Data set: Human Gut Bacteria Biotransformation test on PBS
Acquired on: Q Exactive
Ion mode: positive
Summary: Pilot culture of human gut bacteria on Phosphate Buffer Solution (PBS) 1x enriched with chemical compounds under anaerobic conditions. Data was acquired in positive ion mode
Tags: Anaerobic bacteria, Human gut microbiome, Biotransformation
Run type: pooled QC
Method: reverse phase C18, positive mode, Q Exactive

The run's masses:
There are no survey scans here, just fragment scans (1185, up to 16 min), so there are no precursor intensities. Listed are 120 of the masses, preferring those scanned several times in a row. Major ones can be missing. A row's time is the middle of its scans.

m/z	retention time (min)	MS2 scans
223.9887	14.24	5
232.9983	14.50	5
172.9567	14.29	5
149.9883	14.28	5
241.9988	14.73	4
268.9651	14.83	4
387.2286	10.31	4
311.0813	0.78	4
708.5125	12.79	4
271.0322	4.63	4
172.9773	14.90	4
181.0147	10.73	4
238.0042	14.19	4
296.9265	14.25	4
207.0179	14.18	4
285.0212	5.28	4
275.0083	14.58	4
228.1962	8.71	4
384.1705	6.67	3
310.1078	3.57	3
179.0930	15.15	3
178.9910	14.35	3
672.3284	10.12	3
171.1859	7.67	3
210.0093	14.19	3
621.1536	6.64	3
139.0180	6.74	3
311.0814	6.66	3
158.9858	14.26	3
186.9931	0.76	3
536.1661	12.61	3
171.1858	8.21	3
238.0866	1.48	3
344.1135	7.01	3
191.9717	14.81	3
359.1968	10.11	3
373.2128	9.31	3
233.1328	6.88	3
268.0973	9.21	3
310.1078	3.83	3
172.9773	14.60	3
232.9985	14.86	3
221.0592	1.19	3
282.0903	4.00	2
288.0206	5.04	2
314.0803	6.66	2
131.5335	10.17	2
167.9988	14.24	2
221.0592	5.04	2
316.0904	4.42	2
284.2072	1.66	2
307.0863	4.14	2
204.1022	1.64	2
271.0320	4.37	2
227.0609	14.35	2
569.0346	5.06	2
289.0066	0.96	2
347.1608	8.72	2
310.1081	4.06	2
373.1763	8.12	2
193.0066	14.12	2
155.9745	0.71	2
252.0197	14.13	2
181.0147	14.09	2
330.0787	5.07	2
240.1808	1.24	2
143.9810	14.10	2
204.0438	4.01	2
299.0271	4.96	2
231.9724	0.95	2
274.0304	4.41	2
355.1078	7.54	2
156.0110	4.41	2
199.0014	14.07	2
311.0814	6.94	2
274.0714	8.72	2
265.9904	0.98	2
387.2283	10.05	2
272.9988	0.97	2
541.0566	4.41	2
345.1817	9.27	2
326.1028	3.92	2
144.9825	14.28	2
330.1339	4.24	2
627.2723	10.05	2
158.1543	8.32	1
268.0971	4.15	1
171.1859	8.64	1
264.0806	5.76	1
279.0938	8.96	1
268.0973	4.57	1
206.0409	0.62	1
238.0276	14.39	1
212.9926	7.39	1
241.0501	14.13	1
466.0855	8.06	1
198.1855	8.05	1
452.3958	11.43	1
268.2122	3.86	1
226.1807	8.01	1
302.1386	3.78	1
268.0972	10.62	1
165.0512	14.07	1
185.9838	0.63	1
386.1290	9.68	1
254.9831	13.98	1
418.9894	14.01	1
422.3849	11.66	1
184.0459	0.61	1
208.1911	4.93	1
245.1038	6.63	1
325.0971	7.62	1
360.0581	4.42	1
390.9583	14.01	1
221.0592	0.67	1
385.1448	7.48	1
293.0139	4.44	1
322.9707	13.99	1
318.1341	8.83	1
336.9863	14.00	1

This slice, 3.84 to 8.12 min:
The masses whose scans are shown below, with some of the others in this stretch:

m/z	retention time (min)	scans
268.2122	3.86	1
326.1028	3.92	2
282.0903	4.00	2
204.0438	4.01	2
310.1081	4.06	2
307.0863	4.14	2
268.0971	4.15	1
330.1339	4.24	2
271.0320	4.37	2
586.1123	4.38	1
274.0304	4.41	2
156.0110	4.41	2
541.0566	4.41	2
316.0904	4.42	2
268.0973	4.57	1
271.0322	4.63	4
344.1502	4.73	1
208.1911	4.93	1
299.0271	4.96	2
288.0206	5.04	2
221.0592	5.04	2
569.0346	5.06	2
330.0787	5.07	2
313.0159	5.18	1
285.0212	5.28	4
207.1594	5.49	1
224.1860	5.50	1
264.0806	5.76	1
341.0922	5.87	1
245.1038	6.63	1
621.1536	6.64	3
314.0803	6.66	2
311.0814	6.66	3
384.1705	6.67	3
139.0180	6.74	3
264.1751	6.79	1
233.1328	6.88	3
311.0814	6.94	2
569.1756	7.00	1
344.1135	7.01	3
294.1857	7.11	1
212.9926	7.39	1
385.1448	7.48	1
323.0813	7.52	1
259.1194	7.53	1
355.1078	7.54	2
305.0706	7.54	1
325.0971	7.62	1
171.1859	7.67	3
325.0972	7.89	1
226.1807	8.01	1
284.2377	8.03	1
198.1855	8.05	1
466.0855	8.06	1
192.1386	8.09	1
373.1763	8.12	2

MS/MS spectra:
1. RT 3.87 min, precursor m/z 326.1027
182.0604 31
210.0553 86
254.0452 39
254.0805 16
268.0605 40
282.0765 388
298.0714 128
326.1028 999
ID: Composition C18H16NO5+; not identified further. Confidence 0.95.
Peak assignments: 326.1028 C18H16NO5+ precursor | 298.0714 C16H12NO5+ | 282.0765 C16H12NO4+ | 268.0605 C15H10NO4+ | 254.0452 C14H8NO4+ | 210.0553 C13H8NO2+ | 182.0604 C12H8NO+

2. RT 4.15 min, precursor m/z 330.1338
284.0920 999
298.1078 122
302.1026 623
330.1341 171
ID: C18H20NO5+; most likely C18H19NO5 as [M+H]+. No structure assigned. Confidence 0.95.
Peak assignments: 330.1341 C18H20NO5+ precursor | 302.1026 C16H16NO5+ | 298.1078 C17H16NO4+ | 284.0920 C16H14NO4+

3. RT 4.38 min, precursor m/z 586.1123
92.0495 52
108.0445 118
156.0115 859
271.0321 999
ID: No confident match or formula.

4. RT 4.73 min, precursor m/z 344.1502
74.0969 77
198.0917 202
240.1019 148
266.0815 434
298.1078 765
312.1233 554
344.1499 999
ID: C19H22NO5+; most likely C19H21NO5 as [M+H]+. No structure assigned. Confidence 0.91.
Peak assignments: 344.1499 C19H22NO5+ precursor | 312.1233 C18H18NO4+ | 298.1078 C17H16NO4+ | 266.0815 C16H12NO3+ | 240.1019 C15H14NO2+ | 198.0917 C13H12NO+ | 74.0969 C4H12N+

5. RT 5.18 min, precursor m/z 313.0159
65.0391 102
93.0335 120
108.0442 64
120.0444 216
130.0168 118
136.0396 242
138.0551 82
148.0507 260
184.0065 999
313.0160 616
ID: Level 3: related to the [M+H]+ ion of Sulfachloropyridazine, Nc1ccc(S(=O)(=O)Nc2ccc(Cl)nn2)cc1, with +CO (+27.9949 Da). 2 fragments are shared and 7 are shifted. Likely C11H9ClN4O3S, observed as [M+H]+. The link is tentative.
Peak assignments: 313.0160 C11H10ClN4O3S+ precursor | 184.0065 C7H6NO3S+ | 148.0507 C7H6N3O+ | 138.0551 C7H8NO2+ | 136.0396 C7H6NO2+ | 130.0168 C4H5ClN3+ | 120.0444 C7H6NO+ | 108.0442 C6H6NO+ | 93.0335 C6H5O+ | 65.0391 C5H5+

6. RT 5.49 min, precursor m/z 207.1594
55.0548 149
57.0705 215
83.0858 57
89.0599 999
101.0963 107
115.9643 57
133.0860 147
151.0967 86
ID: Composition C10H23O4+; not identified further. Confidence 1.00. Likely class: Organooxygen compounds.
Peak assignments: 151.0967 C6H15O4+ | 133.0860 C6H13O3+ | 101.0963 C6H13O+ | 89.0599 C4H9O2+ | 83.0858 C6H11+ | 57.0705 C4H9+ | 55.0548 C4H7+

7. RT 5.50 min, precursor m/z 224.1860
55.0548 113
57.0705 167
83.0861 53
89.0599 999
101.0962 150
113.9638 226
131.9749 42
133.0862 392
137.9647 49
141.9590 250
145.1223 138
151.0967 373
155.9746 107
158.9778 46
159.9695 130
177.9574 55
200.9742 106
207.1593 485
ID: C10H22O4, seen as [M+NH4]+; assigned to Triethylene glycol monobutyl ether, CCCCOCCOCCOCCO. Confidence 0.99. Likely class: Organooxygen compounds.
Chance of each structure for C10H22O4 [M+NH4]+: Triethylene glycol monobutyl ether, CCCCOCCOCCOCCO 0.99 | other 0.01
Peak assignments: 207.1593 C10H23O4+ | 151.0967 C6H15O4+ (piece *OCCOCCOCCO) | 145.1223 C8H17O2+ (piece *CCOCCOCCCC) | 101.0962 C6H13O+ (piece *CCOCCCC) | 89.0599 C4H9O2+ (piece *CCOCCO) | 83.0861 C6H11+ | 57.0705 C4H9+ (piece *CCCC) | 55.0548 C4H7+

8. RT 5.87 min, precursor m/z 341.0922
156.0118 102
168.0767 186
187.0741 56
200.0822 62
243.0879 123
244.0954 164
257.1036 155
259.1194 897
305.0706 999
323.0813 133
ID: C13H17N4O5S+; most likely C13H16N4O5S as [M+H]+. No structure assigned. Confidence 0.99.
Peak assignments: 323.0813 C13H15N4O4S+ | 305.0706 C13H13N4O3S+ | 259.1194 C13H15N4O2+ | 257.1036 C13H13N4O2+ | 244.0954 C12H12N4O2+• | 243.0879 C12H11N4O2+ | 200.0822 C11H10N3O+ | 168.0767 C7H10N3O2+ | 156.0118 C6H6NO2S+

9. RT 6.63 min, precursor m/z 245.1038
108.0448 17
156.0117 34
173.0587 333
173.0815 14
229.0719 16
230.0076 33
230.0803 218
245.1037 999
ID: Precursor ion composition C12H13N4O2+; no structure assigned.
Peak assignments: 245.1037 C12H13N4O2+ precursor | 230.0803 C11H10N4O2+• | 229.0719 C11H9N4O2+ | 173.0815 C9H9N4+ | 173.0587 C9H7N3O+• | 108.0448 C6H6NO+

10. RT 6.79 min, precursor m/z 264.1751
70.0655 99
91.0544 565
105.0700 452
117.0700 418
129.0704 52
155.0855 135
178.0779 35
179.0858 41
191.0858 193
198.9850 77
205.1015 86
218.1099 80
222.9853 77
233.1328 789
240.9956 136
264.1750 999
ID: Level 2: Nortriptyline | C19H21N | [M+H]+ | CNCCC=C1c2ccccc2CCc2ccccc21.
Peak assignments: 264.1750 C19H22N+ precursor | 233.1328 C18H17+ | 218.1099 C17H14+• | 205.1015 C16H13+ (piece *C=C1c2ccccc2CCc2ccccc21) | 191.0858 C15H11+ | 179.0858 C14H11+ | 155.0855 C12H11+ | 129.0704 C10H9+ | 117.0700 C9H9+ | 105.0700 C8H9+ | 91.0544 C7H7+ benzyl/tropylium | 70.0655 C4H8N+

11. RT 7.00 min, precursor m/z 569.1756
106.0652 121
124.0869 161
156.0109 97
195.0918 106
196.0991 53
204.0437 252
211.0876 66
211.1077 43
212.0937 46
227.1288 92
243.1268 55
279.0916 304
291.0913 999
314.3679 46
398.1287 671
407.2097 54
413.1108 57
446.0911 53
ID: C25H29N8O4S2+; most likely C25H28N8O4S2 as [M+H]+. No structure assigned. Confidence 0.92.
Chance of each structure for C25H28N8O4S2 [M+H]+: Cc1cc(C)nc(NS(=O)(=O)c2ccc(NCNc3ccc(S(=O)(=O)Nc4nc(C)cc(C)n4)cc3)cc2)n1 (in silico) 0.19 | Cc1cc(NS(=O)(=O)c2ccc(NCNc3ccc(S(=O)(=O)Nc4cc(C)nc(C)n4)cc3)cc2)nc(C)n1 (in silico) 0.03 | other 0.78
Peak assignments: 446.0911 C22H16N5O4S+ | 413.1108 C20H21N4O2S2+ | 398.1287 C19H20N5O3S+ | 156.0109 C6H6NO2S+ | 124.0869 C6H10N3+ | 106.0652 C7H8N+

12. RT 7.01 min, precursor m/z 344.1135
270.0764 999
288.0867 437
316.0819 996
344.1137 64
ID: Ion formula probably C18H18NO6+. Confidence 0.74.
Peak assignments: 344.1137 C18H18NO6+ precursor | 316.0819 C16H14NO6+ | 288.0867 C15H14NO5+ | 270.0764 C15H12NO4+

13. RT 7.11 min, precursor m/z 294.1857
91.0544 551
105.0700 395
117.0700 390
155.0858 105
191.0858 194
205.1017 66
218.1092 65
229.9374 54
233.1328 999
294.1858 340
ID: Composition C20H24NO+; not identified further. Confidence 1.00. Likely class: Dibenzocycloheptenes.
Peak assignments: 294.1858 C20H24NO+ precursor | 233.1328 C18H17+ | 205.1017 C16H13+ | 191.0858 C15H11+ | 155.0858 C12H11+ | 117.0700 C9H9+ | 105.0700 C8H9+ | 91.0544 C7H7+

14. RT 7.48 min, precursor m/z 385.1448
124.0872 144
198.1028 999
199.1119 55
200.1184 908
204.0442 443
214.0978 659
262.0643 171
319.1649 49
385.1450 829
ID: C18H21N6O2S+; most likely C18H20N6O2S as [M+H]+. No structure assigned. Confidence 0.98. Likely class: Benzene and substituted derivatives.
Chance of each structure for C18H20N6O2S [M+H]+: Cc1cc(C)nc(Nc2ccc(S(=O)(=O)Nc3nc(C)cc(C)n3)cc2)n1 (in silico) 0.23 | other 0.77
Peak assignments: 385.1450 C18H21N6O2S+ precursor | 262.0643 C12H12N3O2S+ | 214.0978 C12H12N3O+ | 200.1184 C12H14N3+ | 199.1119 C14H15O+ | 124.0872 C6H10N3+

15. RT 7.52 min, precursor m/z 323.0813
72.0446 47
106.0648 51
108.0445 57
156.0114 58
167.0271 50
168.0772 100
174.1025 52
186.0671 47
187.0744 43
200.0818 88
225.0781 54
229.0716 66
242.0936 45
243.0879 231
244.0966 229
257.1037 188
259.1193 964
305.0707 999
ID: C13H15N4O4S+; most likely C13H14N4O4S as [M+H]+. No structure assigned. Confidence 0.98.
Peak assignments: 305.0707 C13H13N4O3S+ | 259.1193 C13H15N4O2+ | 257.1037 C13H13N4O2+ | 244.0966 C12H12N4O2+• | 243.0879 C12H11N4O2+ | 242.0936 C13H12N3O2+ | 229.0716 C11H9N4O2+ | 225.0781 C12H9N4O+ | 200.0818 C11H10N3O+ | 186.0671 C10H8N3O+ | 174.1025 C10H12N3+ | 168.0772 C7H10N3O2+ | 167.0271 C7H7N2OS+ | 156.0114 C6H6NO2S+ | 108.0445 C6H6NO+ | 106.0648 C7H8N+ | 72.0446 C3H6NO+

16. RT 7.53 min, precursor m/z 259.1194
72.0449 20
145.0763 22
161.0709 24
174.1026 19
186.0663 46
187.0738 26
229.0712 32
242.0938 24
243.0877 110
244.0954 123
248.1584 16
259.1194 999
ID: Composition C13H15N4O2+; not identified further. Confidence 0.98.
Peak assignments: 259.1194 C13H15N4O2+ precursor | 244.0954 C12H12N4O2+• | 243.0877 C12H11N4O2+ | 187.0738 C10H9N3O+• | 186.0663 C10H8N3O+ | 174.1026 C10H12N3+ | 161.0709 C9H9N2O+ | 145.0763 C9H9N2+ | 72.0449 C3H6NO+

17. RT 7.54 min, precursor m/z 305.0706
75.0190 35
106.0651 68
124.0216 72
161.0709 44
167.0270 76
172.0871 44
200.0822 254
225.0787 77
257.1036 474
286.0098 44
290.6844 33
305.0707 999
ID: Appears at about the same time as scan 15, and together they fit one molecule, C13H14N4O4S, as [M+H]+ there and [M+H-H2O]+ here. The ion is then C13H13N4O3S+.
Peak assignments: 305.0707 C13H13N4O3S+ precursor | 257.1036 C13H13N4O2+ | 200.0822 C11H10N3O+ | 172.0871 C10H10N3+ | 167.0270 C7H7N2OS+ | 161.0709 C9H9N2O+ | 124.0216 C6H6NS+ | 106.0651 C7H8N+

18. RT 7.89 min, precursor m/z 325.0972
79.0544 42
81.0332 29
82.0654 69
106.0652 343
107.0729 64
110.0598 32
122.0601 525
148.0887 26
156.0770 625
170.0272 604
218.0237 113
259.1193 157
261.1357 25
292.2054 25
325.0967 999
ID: C13H17N4O4S+; most likely C13H16N4O4S as [M+H]+. No structure assigned. Confidence 1.00.
Chance of each structure for C13H16N4O4S [M+H]+: CNc1ccc(S(=O)(=O)Nc2cc(OC)nc(OC)n2)cc1 (in silico) 0.15 | other 0.85
Peak assignments: 325.0967 C13H17N4O4S+ precursor | 261.1357 C13H17N4O2+ | 259.1193 C13H15N4O2+ | 218.0237 C6H8N3O4S+ | 170.0272 C7H8NO2S+ | 156.0770 C6H10N3O2+ | 122.0601 C7H8NO+ | 110.0598 C6H8NO+ | 107.0729 C7H9N+• | 106.0652 C7H8N+ | 82.0654 C5H8N+ | 81.0332 C5H5O+ | 79.0544 C6H7+

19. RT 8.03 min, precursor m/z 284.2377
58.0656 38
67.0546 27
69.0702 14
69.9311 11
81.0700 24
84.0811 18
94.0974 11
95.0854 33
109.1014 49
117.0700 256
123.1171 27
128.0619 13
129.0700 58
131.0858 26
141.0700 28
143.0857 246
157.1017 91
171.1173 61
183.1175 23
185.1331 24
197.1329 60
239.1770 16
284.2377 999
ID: Composition C20H30N+; not identified further. Confidence 1.00.
Peak assignments: 284.2377 C20H30N+ precursor | 197.1329 C15H17+ | 185.1331 C14H17+ | 183.1175 C14H15+ | 171.1173 C13H15+ | 157.1017 C12H13+ | 143.0857 C11H11+ | 141.0700 C11H9+ | 131.0858 C10H11+ | 129.0700 C10H9+ | 123.1171 C9H15+ | 117.0700 C9H9+ | 109.1014 C8H13+ | 95.0854 C7H11+ | 84.0811 C5H10N+ | 81.0700 C6H9+ | 69.0702 C5H9+ | 67.0546 C5H7+ | 58.0656 C3H8N+

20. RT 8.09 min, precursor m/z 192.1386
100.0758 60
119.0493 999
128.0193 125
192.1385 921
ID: Composition C12H18NO+; not identified further. Confidence 1.00.
Peak assignments: 192.1385 C12H18NO+ precursor | 119.0493 C8H7O+ | 100.0758 C5H10NO+

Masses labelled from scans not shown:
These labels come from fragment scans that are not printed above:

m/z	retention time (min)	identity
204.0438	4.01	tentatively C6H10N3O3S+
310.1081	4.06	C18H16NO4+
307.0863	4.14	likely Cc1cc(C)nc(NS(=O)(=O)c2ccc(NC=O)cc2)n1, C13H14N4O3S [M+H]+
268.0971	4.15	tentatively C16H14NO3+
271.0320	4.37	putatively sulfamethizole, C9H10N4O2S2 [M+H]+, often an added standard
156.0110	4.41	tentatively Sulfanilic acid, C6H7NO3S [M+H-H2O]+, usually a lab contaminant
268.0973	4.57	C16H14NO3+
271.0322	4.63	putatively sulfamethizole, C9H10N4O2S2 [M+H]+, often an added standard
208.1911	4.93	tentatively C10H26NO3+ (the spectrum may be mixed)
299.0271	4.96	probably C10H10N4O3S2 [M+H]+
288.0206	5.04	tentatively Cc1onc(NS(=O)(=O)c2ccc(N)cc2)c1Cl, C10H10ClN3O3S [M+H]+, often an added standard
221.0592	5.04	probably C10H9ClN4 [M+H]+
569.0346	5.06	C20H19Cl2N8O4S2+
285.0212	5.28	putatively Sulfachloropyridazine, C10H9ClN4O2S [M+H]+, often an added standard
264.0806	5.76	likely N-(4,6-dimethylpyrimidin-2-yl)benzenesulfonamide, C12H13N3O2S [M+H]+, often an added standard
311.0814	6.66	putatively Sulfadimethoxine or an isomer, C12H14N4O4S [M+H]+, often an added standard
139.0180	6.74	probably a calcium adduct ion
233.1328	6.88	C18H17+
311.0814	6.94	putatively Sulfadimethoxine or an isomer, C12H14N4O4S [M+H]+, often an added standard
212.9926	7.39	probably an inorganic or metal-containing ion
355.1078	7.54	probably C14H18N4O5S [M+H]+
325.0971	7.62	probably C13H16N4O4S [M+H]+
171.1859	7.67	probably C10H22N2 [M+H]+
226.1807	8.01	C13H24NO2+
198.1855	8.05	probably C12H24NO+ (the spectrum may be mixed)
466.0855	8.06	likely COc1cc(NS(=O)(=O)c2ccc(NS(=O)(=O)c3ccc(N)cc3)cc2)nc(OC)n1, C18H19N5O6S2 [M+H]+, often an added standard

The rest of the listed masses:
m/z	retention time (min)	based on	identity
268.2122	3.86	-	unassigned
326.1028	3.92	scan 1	C18H16NO5+
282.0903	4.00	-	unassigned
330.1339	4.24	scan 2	probably C18H19NO5 [M+H]+
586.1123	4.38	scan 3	unassigned
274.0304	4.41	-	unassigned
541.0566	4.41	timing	probably [2M+H]+ of the molecule that gives 271.0320 (putatively sulfamethizole), often an added standard
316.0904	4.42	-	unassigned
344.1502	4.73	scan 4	probably C19H21NO5 [M+H]+
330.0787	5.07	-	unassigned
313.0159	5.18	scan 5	probably C11H9ClN4O3S [M+H]+
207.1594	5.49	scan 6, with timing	probably [M+H]+ of the molecule that gives 224.1860 (Triethylene glycol monobutyl ether), usually a lab contaminant
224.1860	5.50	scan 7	Triethylene glycol monobutyl ether, C10H22O4 [M+NH4]+, usually a lab contaminant
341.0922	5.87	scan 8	probably C13H16N4O5S [M+H]+
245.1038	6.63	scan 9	C12H13N4O2+
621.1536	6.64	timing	probably [2M+H]+ of the molecule that gives 311.0814 (putatively Sulfadimethoxine or an isomer), often an added standard
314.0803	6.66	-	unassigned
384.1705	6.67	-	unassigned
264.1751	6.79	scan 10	putatively Nortriptyline, C19H21N [M+H]+
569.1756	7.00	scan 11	probably C25H28N8O4S2 [M+H]+
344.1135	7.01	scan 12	tentatively C18H18NO6+
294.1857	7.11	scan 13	C20H24NO+
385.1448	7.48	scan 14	probably C18H20N6O2S [M+H]+
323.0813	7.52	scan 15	probably C13H14N4O4S [M+H]+
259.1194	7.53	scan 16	C13H15N4O2+
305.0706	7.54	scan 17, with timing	probably [M+H-H2O]+ of the molecule that gives 323.0813 (C13H14N4O4S)
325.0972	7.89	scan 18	probably C13H16N4O4S [M+H]+
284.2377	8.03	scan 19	C20H30N+
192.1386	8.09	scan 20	C12H18NO+
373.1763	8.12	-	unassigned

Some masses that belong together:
- At 4.37 min, 2 masses probably come from one molecule, putatively sulfamethizole (C9H10N4O2S2), often an added standard: 271.0320 [M+H]+ and 541.0566 [2M+H]+.
- At 5.50 min, 2 masses probably come from one molecule, Triethylene glycol monobutyl ether (C10H22O4), usually a lab contaminant: 224.1860 [M+NH4]+ and 207.1594 [M+H]+.
- At 6.66 min, 2 masses probably come from one molecule, putatively Sulfadimethoxine or an isomer (C12H14N4O4S), often an added standard: 311.0814 [M+H]+ and 621.1536 [2M+H]+.
- At 7.52 min, 2 masses probably come from one molecule, C13H14N4O4S: 323.0813 [M+H]+ and 305.0706 [M+H-H2O]+.